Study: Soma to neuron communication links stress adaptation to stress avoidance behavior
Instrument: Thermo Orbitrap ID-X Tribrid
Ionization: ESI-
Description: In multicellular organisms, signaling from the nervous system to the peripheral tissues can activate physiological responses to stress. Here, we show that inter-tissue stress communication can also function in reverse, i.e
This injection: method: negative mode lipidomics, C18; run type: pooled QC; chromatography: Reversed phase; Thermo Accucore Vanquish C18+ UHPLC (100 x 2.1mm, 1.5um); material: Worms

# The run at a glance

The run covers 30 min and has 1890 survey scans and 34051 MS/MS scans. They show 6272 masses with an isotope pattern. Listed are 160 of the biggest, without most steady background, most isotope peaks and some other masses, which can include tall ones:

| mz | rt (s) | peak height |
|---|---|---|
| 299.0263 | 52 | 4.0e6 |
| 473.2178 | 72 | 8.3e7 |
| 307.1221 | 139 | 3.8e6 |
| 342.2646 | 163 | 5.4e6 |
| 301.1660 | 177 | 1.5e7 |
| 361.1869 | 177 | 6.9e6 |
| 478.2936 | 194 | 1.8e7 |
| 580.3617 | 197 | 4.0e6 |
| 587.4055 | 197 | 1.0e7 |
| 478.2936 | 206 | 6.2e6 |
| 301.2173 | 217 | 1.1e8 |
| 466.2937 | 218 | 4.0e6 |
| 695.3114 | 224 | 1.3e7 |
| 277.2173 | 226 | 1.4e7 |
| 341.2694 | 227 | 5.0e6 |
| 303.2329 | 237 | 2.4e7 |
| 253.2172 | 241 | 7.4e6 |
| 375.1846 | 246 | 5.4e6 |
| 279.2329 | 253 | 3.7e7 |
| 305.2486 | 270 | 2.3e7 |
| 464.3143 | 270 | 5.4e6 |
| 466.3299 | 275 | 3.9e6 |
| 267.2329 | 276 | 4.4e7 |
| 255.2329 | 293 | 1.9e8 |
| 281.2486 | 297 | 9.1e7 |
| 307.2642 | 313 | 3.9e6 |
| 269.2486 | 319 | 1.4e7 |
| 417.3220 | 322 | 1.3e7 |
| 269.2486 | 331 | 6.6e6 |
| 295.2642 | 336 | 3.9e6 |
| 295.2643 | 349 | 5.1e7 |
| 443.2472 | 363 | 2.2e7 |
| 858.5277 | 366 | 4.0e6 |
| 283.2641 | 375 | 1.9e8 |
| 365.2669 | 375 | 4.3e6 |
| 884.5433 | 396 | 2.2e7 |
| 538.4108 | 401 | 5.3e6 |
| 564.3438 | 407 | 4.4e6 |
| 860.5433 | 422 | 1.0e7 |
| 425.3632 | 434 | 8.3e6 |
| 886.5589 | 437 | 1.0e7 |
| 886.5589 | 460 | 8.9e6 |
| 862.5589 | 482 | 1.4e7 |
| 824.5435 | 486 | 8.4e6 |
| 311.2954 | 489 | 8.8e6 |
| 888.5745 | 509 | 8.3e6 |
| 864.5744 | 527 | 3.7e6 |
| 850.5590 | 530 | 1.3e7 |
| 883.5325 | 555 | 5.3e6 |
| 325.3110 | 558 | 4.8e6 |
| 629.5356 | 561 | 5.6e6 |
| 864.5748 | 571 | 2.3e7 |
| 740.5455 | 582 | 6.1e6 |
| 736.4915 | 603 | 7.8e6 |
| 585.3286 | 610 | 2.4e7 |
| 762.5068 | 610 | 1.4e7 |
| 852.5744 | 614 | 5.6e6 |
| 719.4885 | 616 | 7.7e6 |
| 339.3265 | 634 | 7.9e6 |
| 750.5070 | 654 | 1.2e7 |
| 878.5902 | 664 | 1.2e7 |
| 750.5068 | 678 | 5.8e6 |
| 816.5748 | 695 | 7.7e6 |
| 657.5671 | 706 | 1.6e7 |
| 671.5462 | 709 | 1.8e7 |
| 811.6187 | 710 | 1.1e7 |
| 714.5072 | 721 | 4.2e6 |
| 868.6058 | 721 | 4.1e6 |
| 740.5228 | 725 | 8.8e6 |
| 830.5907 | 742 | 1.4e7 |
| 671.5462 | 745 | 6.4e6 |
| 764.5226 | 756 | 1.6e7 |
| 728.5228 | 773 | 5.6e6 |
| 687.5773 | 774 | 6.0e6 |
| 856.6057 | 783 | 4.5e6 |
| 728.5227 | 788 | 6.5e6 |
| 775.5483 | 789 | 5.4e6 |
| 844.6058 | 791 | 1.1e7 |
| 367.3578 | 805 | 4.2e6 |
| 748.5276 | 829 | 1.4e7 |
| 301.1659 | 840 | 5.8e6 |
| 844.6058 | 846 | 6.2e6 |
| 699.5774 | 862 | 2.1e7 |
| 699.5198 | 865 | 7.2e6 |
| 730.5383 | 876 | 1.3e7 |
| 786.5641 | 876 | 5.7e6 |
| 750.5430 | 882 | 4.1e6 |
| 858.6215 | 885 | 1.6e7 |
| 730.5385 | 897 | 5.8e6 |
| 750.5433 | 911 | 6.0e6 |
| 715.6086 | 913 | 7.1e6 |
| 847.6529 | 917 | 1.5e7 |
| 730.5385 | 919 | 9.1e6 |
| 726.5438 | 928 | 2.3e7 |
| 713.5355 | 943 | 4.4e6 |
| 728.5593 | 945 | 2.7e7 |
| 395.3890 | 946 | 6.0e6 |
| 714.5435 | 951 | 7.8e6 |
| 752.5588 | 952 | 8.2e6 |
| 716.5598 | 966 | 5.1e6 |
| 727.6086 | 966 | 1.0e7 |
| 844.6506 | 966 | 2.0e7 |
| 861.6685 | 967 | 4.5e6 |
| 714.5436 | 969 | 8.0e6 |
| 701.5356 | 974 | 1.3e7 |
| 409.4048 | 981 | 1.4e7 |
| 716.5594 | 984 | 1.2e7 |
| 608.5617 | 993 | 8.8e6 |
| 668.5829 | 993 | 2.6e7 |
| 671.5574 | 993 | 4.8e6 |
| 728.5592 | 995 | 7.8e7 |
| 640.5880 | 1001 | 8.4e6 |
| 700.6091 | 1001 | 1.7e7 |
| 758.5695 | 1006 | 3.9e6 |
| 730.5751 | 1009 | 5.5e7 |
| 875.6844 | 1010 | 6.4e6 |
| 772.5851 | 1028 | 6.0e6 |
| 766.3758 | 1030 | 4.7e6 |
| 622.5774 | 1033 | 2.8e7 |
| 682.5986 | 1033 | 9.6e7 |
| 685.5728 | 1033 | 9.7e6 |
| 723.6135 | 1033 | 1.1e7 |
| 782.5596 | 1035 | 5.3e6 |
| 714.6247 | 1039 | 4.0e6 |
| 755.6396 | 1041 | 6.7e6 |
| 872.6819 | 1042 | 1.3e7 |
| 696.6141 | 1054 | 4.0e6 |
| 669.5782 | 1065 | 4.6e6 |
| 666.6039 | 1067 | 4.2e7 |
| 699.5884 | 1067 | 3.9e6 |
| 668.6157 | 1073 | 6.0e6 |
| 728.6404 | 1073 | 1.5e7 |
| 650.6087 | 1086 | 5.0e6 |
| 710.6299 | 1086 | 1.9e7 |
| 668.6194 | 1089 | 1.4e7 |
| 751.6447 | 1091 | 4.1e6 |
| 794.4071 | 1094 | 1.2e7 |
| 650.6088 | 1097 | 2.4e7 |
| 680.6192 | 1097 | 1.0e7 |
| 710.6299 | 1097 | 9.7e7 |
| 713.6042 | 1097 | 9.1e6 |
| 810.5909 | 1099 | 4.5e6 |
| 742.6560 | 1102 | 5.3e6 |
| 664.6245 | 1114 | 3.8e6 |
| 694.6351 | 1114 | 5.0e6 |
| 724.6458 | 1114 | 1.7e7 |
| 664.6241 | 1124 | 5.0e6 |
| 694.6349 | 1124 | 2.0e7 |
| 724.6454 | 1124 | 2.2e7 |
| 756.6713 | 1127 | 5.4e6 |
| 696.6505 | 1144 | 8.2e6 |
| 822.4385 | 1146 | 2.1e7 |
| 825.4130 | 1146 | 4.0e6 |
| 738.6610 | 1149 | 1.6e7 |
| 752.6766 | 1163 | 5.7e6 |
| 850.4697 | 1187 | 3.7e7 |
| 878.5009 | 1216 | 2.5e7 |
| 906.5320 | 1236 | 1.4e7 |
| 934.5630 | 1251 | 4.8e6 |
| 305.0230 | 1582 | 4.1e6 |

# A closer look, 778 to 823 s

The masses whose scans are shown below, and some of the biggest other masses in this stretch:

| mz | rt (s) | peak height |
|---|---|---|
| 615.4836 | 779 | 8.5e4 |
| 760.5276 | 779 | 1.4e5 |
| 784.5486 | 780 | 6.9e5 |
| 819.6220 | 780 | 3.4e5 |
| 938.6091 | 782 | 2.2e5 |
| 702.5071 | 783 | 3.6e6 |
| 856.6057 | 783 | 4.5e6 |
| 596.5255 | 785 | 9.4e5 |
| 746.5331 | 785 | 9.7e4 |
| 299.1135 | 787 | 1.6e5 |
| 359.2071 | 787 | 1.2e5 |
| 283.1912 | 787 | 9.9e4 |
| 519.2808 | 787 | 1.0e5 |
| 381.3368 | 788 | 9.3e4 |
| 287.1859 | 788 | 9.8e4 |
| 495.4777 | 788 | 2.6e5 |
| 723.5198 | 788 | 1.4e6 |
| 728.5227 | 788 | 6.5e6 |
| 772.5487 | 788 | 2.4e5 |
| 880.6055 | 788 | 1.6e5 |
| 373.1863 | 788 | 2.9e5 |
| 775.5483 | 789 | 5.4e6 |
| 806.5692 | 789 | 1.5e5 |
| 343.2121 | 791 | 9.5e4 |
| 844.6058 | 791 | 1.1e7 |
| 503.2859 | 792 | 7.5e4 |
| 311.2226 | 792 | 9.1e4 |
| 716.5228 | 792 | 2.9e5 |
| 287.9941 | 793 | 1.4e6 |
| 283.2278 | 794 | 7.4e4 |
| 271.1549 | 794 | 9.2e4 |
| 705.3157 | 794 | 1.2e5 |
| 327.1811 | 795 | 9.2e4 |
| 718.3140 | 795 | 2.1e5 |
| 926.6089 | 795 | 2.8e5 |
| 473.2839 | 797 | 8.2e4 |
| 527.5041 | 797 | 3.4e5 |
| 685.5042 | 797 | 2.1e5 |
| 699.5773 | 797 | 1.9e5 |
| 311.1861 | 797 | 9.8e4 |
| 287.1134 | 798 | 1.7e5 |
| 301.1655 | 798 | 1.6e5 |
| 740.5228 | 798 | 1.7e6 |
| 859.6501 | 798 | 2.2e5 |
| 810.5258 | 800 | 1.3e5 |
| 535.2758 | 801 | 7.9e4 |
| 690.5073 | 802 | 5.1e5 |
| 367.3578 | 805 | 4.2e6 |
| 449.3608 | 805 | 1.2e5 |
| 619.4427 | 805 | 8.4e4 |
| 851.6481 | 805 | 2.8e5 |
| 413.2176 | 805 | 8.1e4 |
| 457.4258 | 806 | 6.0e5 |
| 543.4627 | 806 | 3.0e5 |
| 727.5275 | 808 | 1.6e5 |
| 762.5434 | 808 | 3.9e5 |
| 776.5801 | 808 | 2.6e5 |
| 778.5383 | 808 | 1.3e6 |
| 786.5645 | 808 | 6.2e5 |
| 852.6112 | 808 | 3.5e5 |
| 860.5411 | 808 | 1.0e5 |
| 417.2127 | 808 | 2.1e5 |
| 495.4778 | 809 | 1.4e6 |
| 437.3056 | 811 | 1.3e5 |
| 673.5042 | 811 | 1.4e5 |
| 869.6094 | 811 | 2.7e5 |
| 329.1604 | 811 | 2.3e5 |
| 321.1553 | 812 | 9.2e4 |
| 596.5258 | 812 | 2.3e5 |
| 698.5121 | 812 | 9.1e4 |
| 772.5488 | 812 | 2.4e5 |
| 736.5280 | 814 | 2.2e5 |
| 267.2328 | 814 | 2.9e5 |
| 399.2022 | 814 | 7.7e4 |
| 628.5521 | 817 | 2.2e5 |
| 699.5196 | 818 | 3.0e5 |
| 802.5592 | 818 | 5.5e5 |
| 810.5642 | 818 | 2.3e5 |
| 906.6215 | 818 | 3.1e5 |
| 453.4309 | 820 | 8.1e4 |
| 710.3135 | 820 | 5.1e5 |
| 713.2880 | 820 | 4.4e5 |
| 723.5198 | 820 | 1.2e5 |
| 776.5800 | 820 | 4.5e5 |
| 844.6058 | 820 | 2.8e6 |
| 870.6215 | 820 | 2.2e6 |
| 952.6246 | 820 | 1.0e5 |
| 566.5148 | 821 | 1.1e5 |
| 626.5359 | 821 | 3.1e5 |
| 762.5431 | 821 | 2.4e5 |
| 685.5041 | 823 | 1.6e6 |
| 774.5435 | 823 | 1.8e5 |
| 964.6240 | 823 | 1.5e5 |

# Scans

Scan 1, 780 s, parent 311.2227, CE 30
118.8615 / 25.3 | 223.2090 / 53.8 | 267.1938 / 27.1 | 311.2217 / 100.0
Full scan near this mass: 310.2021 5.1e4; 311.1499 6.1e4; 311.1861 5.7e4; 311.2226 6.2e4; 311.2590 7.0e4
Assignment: Ion formula C18H31O4-; adduct and structure open. A better scan would help confirm this. The spectrum may be mixed.

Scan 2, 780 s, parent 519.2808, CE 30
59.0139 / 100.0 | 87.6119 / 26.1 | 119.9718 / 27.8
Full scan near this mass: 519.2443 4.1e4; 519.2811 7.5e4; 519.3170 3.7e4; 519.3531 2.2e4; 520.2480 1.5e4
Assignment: Best ion formula, uncertain: C25H43O11-. A better scan would help confirm this. Confidence 0.86. The spectrum may be mixed.
Peak formulas, by exact mass:
  59.0139 = C2H3O2-

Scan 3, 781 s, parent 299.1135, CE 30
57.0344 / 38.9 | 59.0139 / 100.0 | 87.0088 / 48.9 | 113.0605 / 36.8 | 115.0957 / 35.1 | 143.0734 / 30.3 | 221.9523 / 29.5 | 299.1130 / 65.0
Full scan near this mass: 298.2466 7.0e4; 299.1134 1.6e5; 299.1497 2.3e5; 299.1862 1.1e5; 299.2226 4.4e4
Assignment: Ion formula C14H19O7-; adduct and structure open. A better scan would help confirm this. Confidence 0.94. The spectrum may be mixed.
Peak formulas, by exact mass:
  57.0344 = C3H5O-
  59.0139 = C2H3O2-
  87.0088 = C3H3O3-
  113.0605 = C6H9O2- (loss of C8H10O5)
  299.1130 = C14H19O7- (precursor)

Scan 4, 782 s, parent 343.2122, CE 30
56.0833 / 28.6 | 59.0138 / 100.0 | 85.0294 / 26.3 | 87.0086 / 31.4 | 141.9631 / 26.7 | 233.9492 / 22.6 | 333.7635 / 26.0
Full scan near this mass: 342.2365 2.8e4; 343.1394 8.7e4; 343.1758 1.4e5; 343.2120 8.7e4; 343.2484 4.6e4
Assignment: Best ion formula, uncertain: C18H31O6-. Confidence 0.89. The spectrum may be mixed.
Peak formulas, by exact mass:
  59.0138 = C2H3O2-
  85.0294 = C4H5O2-
  87.0086 = C3H3O3-

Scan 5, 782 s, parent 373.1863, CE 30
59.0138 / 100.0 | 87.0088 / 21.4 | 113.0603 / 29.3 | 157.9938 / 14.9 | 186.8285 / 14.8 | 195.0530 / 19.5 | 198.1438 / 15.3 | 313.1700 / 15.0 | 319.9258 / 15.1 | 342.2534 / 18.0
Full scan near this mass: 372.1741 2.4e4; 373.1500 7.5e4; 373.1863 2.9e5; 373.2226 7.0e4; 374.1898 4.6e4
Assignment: Ion formula C18H29O8-; adduct and structure open. A better scan would help confirm this. Confidence 0.95.
Peak formulas, by exact mass:
  59.0138 = C2H3O2-
  87.0088 = C3H3O3-
  113.0603 = C6H9O2-

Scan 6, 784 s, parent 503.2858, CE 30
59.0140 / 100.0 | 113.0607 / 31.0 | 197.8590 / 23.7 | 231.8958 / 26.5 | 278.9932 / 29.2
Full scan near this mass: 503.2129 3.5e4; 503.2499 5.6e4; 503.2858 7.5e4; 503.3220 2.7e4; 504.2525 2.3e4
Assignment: Best ion formula, uncertain: C25H43O10-. Another ion of the same compound would help confirm this. Confidence 0.70. The spectrum may be mixed.
Peak formulas, by exact mass:
  59.0140 = C2H3O2-
  113.0607 = C6H9O2-

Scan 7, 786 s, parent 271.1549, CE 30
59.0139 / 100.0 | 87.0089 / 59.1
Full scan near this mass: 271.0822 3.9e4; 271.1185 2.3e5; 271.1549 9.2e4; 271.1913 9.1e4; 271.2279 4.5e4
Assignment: Best ion formula, uncertain: C14H23O5-. Confidence 0.62. The spectrum may be mixed.
Peak formulas, by exact mass:
  59.0139 = C2H3O2-
  87.0089 = C3H3O3- (loss of C11H20O2)

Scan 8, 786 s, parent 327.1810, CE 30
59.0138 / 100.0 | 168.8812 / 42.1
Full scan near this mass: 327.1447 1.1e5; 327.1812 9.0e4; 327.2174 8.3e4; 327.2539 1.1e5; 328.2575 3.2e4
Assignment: Ion formula C17H27O6-; adduct and structure open. A better scan would help confirm this. Confidence 0.91. The spectrum may be mixed.
Peak formulas, by exact mass:
  59.0138 = C2H3O2-

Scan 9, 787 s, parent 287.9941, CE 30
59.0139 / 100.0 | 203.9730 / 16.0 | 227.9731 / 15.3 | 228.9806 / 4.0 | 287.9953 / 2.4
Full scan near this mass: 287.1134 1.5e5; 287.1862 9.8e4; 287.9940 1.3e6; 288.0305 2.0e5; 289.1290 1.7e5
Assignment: Neutral losses: C2H4O2 to 227.9731. Candidate ion formulas, none certain: C8H8N3O5P2-, score 0.70. The first would be C8H9N3O5P2 as [M-H]-. Under C8H8N3O5P2-: assigned ions: 227.9731 C6H4N3O3P2-, 203.9730 C4H4N3O3P2-, 59.0139 C2H3O2-. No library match.

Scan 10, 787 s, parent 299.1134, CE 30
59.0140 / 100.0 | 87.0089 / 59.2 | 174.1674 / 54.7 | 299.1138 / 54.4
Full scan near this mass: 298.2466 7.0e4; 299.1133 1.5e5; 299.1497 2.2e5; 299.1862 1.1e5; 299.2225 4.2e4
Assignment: Best ion formula, uncertain: C14H19O7-. Confidence 0.83. The spectrum may be mixed.
Peak formulas, by exact mass:
  59.0140 = C2H3O2-
  87.0089 = C3H3O3-
  299.1138 = C14H19O7- (precursor)

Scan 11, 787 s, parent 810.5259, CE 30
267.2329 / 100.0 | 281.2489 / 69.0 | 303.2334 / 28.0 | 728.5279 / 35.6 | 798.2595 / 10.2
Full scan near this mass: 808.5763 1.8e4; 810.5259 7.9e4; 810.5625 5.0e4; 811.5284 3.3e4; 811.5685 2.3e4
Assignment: Best ion formula, uncertain: C42H78NNaO10P-. Another ion of the same compound would help confirm this. Confidence 0.54.
Peak formulas, by exact mass:
  267.2329 = C17H31O2-
  281.2489 = C18H33O2-
  303.2334 = C20H31O2-

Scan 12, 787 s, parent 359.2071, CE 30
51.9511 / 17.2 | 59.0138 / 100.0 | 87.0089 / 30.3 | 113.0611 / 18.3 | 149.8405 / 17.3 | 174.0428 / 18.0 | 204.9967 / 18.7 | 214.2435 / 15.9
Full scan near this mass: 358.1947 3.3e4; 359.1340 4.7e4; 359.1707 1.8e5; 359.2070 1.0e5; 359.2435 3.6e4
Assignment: Ion formula C18H31O7-; adduct and structure open. A better scan would help confirm this. Confidence 0.94. The spectrum may be mixed.
Peak formulas, by exact mass:
  59.0138 = C2H3O2-
  87.0089 = C3H3O3-
  113.0611 = C6H9O2-

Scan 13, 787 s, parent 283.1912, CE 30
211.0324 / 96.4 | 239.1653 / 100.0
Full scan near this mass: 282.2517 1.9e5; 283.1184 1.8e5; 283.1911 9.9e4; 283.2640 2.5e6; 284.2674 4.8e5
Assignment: Ion formula C16H27O4-; adduct and structure open. A better scan would help confirm this. Confidence 0.91. The spectrum may be mixed.
Peak formulas, by exact mass:
  239.1653 = C14H23O3- (loss of C2H4O)

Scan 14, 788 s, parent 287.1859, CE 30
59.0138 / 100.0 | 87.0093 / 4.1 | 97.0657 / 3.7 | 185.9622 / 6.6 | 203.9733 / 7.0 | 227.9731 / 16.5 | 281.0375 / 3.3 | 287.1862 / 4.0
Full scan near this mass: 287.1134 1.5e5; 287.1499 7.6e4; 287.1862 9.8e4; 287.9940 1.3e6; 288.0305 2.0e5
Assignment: Best ion formula, uncertain: C15H27O5-. Another ion of the same compound would help confirm this. Confidence 0.86. The spectrum may be mixed.
Peak formulas, by exact mass:
  59.0138 = C2H3O2-
  87.0093 = C3H3O3-
  287.1862 = C15H27O5- (precursor)

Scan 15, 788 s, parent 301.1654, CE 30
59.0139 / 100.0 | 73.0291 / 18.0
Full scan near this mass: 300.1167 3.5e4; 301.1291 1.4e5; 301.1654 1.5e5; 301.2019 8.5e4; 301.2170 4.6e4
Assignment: Best ion formula, uncertain: C15H25O6-. Confidence 0.75. The spectrum may be mixed.
Peak formulas, by exact mass:
  59.0139 = C2H3O2-
  73.0291 = C3H5O2-

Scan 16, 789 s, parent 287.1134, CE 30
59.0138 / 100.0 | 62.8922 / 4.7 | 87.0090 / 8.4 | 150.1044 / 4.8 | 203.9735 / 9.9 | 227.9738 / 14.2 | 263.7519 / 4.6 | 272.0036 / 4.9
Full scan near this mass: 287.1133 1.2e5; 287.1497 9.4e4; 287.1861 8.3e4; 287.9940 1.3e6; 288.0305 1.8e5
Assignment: Best ion formula, uncertain: C13H19O7-. Confidence 0.56. The spectrum may be mixed.
Peak formulas, by exact mass:
  59.0138 = C2H3O2-
  87.0090 = C3H3O3-

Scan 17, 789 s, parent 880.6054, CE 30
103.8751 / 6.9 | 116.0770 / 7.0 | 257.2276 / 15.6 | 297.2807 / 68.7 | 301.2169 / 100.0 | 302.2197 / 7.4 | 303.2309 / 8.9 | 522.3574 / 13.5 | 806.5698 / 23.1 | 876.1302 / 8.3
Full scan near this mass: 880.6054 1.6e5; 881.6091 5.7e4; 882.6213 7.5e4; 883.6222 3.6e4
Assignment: Level 3: PC 19:0_20:5 | C47H84NO8P | [M+CH3COO]-.
Peak formulas, by exact mass:
  257.2276 = C19H29-
  297.2807 = C19H37O2-
  301.2169 = C20H29O2-
  522.3574 = C26H53NO7P-
  806.5698 = C46H81NO8P- (loss of C3H6O2)

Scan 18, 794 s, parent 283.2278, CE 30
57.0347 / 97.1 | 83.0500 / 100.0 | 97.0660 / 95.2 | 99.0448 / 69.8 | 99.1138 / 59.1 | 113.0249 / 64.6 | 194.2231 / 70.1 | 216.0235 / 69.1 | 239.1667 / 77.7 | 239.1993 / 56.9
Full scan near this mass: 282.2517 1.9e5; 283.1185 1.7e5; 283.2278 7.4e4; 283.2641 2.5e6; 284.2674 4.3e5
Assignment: Best ion formula, uncertain: C17H31O3-. Confidence 0.59. The spectrum may be mixed.
Peak formulas, by exact mass:
  57.0347 = C3H5O-
  83.0500 = C5H7O-
  97.0660 = C6H9O- (loss of C11H22O2)
  99.0448 = C5H7O2- (loss of C12H24O)
  113.0249 = C5H5O3- (loss of C12H26)

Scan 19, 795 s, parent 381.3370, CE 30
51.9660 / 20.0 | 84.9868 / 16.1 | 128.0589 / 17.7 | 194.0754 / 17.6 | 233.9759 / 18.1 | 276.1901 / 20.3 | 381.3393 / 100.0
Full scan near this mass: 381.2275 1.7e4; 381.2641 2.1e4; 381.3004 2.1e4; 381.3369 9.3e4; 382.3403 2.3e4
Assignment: Best ion formula, uncertain: C24H45O3-. The spectrum may be mixed.

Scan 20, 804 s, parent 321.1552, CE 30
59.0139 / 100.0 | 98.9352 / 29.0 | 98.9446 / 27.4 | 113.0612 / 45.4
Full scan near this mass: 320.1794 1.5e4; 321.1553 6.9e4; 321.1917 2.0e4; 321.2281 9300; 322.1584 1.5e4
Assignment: Best ion formula, uncertain: C14H25O8-. Confidence 0.90.
Peak formulas, by exact mass:
  59.0139 = C2H3O2-
  113.0612 = C6H9O2-

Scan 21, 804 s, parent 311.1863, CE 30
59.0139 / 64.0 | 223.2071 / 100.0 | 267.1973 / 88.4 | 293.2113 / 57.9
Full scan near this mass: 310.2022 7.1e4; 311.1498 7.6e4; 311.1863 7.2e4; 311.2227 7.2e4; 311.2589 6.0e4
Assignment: Best ion formula, uncertain: C17H27O5-. Confidence 0.69. The spectrum may be mixed.
Peak formulas, by exact mass:
  59.0139 = C2H3O2-
  223.2071 = C15H27O- (loss of C2O4)
  267.1973 = C16H27O3- (loss of CO2)

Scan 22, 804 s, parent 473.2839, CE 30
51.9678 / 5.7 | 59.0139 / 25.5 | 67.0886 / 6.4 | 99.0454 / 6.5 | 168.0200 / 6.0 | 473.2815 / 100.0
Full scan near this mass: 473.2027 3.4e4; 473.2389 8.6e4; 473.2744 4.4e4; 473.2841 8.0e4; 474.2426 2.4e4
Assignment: No confident formula. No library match. The spectrum may be mixed.

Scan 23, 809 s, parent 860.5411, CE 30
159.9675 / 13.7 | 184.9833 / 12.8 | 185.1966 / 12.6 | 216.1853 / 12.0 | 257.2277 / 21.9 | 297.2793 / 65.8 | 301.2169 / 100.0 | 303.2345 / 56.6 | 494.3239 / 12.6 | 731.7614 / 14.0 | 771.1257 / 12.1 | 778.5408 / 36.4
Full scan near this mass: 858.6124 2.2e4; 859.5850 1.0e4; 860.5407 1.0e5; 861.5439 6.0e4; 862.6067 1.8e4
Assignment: A weak lead: PE 40:5, C45H80NO8P, [M-H+HCOONa]-. Another ion of the same compound would help confirm this. Confidence 0.62.
Peak formulas, by exact mass:
  184.9833 = CH7NaO7P-
  257.2277 = C19H29-
  297.2793 = C19H37O2-
  301.2169 = C20H29O2-
  778.5408 = C44H77NO8P- (loss of C2H3NaO2)

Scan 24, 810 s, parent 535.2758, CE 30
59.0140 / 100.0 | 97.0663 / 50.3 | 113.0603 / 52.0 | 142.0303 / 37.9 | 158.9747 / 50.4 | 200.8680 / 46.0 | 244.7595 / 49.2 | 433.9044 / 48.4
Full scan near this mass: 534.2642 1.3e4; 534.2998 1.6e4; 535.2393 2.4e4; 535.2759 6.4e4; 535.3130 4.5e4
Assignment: Best ion formula, uncertain: C25H43O12-. Another ion of the same compound would help confirm this. Much of the strong signal is not assigned to this ion. The spectrum may be mixed.

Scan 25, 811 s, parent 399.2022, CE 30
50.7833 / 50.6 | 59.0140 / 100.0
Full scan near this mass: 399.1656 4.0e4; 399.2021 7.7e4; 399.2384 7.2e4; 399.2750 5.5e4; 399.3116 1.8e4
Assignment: Ion formula C20H31O8-; adduct and structure open. A better scan would help confirm this. Confidence 0.92. The spectrum may be mixed.
Peak formulas, by exact mass:
  59.0140 = C2H3O2-

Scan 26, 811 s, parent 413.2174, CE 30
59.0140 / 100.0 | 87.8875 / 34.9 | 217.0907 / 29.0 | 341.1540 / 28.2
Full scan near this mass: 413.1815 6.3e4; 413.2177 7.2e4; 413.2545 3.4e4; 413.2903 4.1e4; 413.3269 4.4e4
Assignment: Best ion formula, uncertain: C21H33O8-. Confidence 0.81. The spectrum may be mixed.
Peak formulas, by exact mass:
  59.0140 = C2H3O2-

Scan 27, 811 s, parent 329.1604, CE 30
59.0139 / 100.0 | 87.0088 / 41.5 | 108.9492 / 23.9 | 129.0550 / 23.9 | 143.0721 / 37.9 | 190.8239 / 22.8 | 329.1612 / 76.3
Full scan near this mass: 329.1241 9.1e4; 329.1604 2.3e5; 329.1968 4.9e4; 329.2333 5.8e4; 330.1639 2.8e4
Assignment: Best ion formula, uncertain: C16H25O7-. A better scan would help confirm this. Confidence 0.88.
Peak formulas, by exact mass:
  59.0139 = C2H3O2-
  87.0088 = C3H3O3-
  129.0550 = C6H9O3-
  143.0721 = C7H11O3- (loss of C9H14O4)
  329.1612 = C16H25O7- (precursor)

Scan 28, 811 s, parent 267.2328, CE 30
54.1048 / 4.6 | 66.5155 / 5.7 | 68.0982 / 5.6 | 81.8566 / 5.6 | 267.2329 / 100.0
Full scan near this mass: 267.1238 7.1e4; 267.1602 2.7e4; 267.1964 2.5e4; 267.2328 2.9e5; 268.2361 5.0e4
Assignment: Ion formula C17H31O2-; adduct and structure open. May be an in-source fragment.

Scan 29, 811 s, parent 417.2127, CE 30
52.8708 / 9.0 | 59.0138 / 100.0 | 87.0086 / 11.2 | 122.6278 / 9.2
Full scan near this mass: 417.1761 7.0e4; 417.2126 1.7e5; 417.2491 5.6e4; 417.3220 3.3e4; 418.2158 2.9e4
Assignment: Ion formula C20H33O9-; adduct and structure open. Confidence 0.97. The spectrum may be mixed.
Peak formulas, by exact mass:
  59.0138 = C2H3O2-
  87.0086 = C3H3O3-

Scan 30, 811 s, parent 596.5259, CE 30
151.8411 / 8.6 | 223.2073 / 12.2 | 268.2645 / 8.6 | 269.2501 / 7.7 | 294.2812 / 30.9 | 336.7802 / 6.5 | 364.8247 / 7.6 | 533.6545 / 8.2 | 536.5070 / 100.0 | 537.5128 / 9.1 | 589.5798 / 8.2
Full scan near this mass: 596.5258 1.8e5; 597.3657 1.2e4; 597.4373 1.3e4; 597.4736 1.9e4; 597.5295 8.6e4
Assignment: Ion formula C36H70NO5-; adduct and structure open.

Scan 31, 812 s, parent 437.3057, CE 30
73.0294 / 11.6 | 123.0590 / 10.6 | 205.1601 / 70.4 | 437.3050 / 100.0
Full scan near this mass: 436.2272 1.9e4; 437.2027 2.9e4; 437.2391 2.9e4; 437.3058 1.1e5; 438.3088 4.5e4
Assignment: Tentatively (2,4-ditert-butylphenyl) 3,5-ditert-butyl-4-hydroxybenzoate, CC(C)(C)c1ccc(OC(=O)c2cc(C(C)(C)C)c(O)c(C(C)(C)C)c2)c(C(C)(C)C)c1 (C29H42O3, [M-H]-). Confidence 0.63.
Ranked candidates for C29H42O3 [M-H]-:
  (2,4-ditert-butylphenyl) 3,5-ditert-butyl-4-hydroxybenzoate, CC(C)(C)c1ccc(OC(=O)c2cc(C(C)(C)C)c(O)c(C(C)(C)C)c2)c(C(C)(C)C)c1 (63%)
  (2,4-dibutylphenyl) 3,5-dibutyl-4-hydroxybenzoate, CCCCc1ccc(OC(=O)c2cc(CCCC)c(O)c(CCCC)c2)c(CCCC)c1 (5%)
  other (32%)
Peak formulas, by exact mass:
  73.0294 = C3H5O2-
  205.1601 = C14H21O-
  437.3050 = C29H41O3- (precursor)

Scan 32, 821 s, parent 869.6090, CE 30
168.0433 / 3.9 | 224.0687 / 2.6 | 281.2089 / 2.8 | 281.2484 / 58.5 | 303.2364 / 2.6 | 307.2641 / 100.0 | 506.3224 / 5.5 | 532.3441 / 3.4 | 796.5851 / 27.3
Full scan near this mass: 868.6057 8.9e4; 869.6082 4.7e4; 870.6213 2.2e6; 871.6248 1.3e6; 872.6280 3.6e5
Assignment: Best ion formula, uncertain: C48H87NO10P-.

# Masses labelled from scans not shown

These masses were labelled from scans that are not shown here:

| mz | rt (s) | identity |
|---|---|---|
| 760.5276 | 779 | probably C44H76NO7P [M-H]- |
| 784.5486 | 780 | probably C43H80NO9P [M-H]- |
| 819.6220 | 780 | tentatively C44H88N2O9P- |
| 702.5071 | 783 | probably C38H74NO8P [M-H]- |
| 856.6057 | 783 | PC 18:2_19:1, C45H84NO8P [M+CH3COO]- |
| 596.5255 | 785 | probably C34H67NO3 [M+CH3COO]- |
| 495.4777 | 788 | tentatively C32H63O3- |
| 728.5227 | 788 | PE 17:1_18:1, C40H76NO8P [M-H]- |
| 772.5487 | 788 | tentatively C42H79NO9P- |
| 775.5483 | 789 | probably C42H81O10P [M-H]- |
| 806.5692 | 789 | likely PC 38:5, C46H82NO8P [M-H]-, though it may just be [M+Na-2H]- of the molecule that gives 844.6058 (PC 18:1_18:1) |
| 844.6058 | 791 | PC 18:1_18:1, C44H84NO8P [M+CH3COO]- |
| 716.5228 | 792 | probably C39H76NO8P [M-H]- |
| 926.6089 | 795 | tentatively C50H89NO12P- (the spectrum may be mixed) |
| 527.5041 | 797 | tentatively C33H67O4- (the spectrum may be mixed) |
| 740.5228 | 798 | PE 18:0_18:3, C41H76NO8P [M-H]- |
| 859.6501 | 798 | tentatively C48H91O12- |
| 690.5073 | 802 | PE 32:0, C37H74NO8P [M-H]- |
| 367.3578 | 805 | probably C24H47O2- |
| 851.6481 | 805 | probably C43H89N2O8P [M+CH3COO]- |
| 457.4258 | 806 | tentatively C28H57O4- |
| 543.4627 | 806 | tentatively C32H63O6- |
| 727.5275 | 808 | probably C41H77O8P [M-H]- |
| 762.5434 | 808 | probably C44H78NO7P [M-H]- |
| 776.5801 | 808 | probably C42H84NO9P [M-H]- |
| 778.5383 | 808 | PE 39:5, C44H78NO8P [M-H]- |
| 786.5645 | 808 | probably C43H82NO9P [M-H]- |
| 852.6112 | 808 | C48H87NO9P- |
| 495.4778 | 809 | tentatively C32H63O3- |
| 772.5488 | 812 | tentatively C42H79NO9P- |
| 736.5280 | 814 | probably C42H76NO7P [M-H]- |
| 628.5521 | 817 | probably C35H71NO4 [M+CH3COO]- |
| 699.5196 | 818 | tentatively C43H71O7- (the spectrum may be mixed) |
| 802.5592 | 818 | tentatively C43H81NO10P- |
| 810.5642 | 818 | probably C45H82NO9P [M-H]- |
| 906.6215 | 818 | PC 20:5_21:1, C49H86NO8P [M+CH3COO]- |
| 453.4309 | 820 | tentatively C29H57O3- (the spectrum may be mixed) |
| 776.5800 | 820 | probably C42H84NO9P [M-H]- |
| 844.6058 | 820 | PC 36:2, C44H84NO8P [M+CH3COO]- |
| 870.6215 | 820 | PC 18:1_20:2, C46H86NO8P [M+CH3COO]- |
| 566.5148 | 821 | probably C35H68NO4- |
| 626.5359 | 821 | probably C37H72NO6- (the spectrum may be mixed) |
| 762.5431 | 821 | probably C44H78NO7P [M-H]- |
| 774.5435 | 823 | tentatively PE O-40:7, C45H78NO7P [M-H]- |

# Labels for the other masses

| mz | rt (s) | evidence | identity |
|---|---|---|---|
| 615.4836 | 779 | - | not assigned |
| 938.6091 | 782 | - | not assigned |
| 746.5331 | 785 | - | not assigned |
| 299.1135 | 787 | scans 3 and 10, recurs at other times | probably C14H19O7- (the spectrum may be mixed) (perhaps background, or a peak's tail) |
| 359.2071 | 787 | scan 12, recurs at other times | probably C18H31O7- (the spectrum may be mixed) (perhaps background, or a peak's tail) |
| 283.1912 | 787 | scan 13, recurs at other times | probably C16H27O4- (the spectrum may be mixed) (perhaps background, or a peak's tail) |
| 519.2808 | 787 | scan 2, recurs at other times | tentatively C25H43O11- (the spectrum may be mixed) (perhaps background, or a peak's tail) |
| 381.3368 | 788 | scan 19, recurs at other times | tentatively C24H45O3- (the spectrum may be mixed) (perhaps background, or a peak's tail) |
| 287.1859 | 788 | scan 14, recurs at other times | tentatively C15H27O5- (the spectrum may be mixed) (perhaps background, or a peak's tail) |
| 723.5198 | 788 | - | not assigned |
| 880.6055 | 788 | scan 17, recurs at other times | PC 19:0_20:5, C47H84NO8P [M+CH3COO]- (perhaps background, or a peak's tail) |
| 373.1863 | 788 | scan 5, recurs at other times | probably C18H29O8- (perhaps background, or a peak's tail) |
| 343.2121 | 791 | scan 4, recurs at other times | tentatively C18H31O6- (the spectrum may be mixed) (perhaps background, or a peak's tail) |
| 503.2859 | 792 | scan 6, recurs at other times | tentatively C25H43O10- (the spectrum may be mixed) (perhaps background, or a peak's tail) |
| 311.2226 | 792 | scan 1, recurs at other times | probably C18H31O4- (the spectrum may be mixed) (perhaps background, or a peak's tail) |
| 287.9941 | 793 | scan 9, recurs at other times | not assigned (perhaps background, or a peak's tail) |
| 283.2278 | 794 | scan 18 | tentatively C17H31O3- (the spectrum may be mixed) |
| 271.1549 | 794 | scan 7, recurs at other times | tentatively C14H23O5- (the spectrum may be mixed) (perhaps background, or a peak's tail) |
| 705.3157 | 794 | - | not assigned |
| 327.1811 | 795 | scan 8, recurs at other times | probably C17H27O6- (the spectrum may be mixed) (perhaps background, or a peak's tail) |
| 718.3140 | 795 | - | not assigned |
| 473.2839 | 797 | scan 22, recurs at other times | not assigned (perhaps background, or a peak's tail) |
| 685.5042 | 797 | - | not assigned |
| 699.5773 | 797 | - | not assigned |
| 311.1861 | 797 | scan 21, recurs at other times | tentatively C17H27O5- (the spectrum may be mixed) (perhaps background, or a peak's tail) |
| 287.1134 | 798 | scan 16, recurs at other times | tentatively C13H19O7- (the spectrum may be mixed) (perhaps background, or a peak's tail) |
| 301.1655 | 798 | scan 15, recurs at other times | tentatively C15H25O6- (the spectrum may be mixed) (perhaps background, or a peak's tail) |
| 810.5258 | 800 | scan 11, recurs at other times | tentatively C42H78NNaO10P- (perhaps background, or a peak's tail) |
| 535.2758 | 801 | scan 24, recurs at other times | tentatively C25H43O12- (the spectrum may be mixed) (perhaps background, or a peak's tail) |
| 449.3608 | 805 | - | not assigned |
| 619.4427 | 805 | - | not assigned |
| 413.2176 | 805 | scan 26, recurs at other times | tentatively C21H33O8- (the spectrum may be mixed) (perhaps background, or a peak's tail) |
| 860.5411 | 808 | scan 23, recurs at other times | tentatively PE 40:5, C45H80NO8P [M-H+HCOONa]- (perhaps background, or a peak's tail) |
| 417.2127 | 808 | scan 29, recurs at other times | C20H33O9- (the spectrum may be mixed) (perhaps background, or a peak's tail) |
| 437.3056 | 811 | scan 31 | tentatively (2,4-ditert-butylphenyl) 3,5-ditert-butyl-4-hydroxybenzoate, C29H42O3 [M-H]- |
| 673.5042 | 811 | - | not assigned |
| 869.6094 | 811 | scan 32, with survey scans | probably an isotope peak of 868.6060 |
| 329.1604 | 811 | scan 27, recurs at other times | tentatively C16H25O7- (perhaps background, or a peak's tail) |
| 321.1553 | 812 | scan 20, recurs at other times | tentatively C14H25O8- (perhaps background, or a peak's tail) |
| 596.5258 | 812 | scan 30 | probably C36H70NO5- |
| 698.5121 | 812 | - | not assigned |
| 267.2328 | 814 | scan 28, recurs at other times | probably C17H31O2- (perhaps background, or a peak's tail) |
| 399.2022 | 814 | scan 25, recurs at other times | probably C20H31O8- (the spectrum may be mixed) (perhaps background, or a peak's tail) |
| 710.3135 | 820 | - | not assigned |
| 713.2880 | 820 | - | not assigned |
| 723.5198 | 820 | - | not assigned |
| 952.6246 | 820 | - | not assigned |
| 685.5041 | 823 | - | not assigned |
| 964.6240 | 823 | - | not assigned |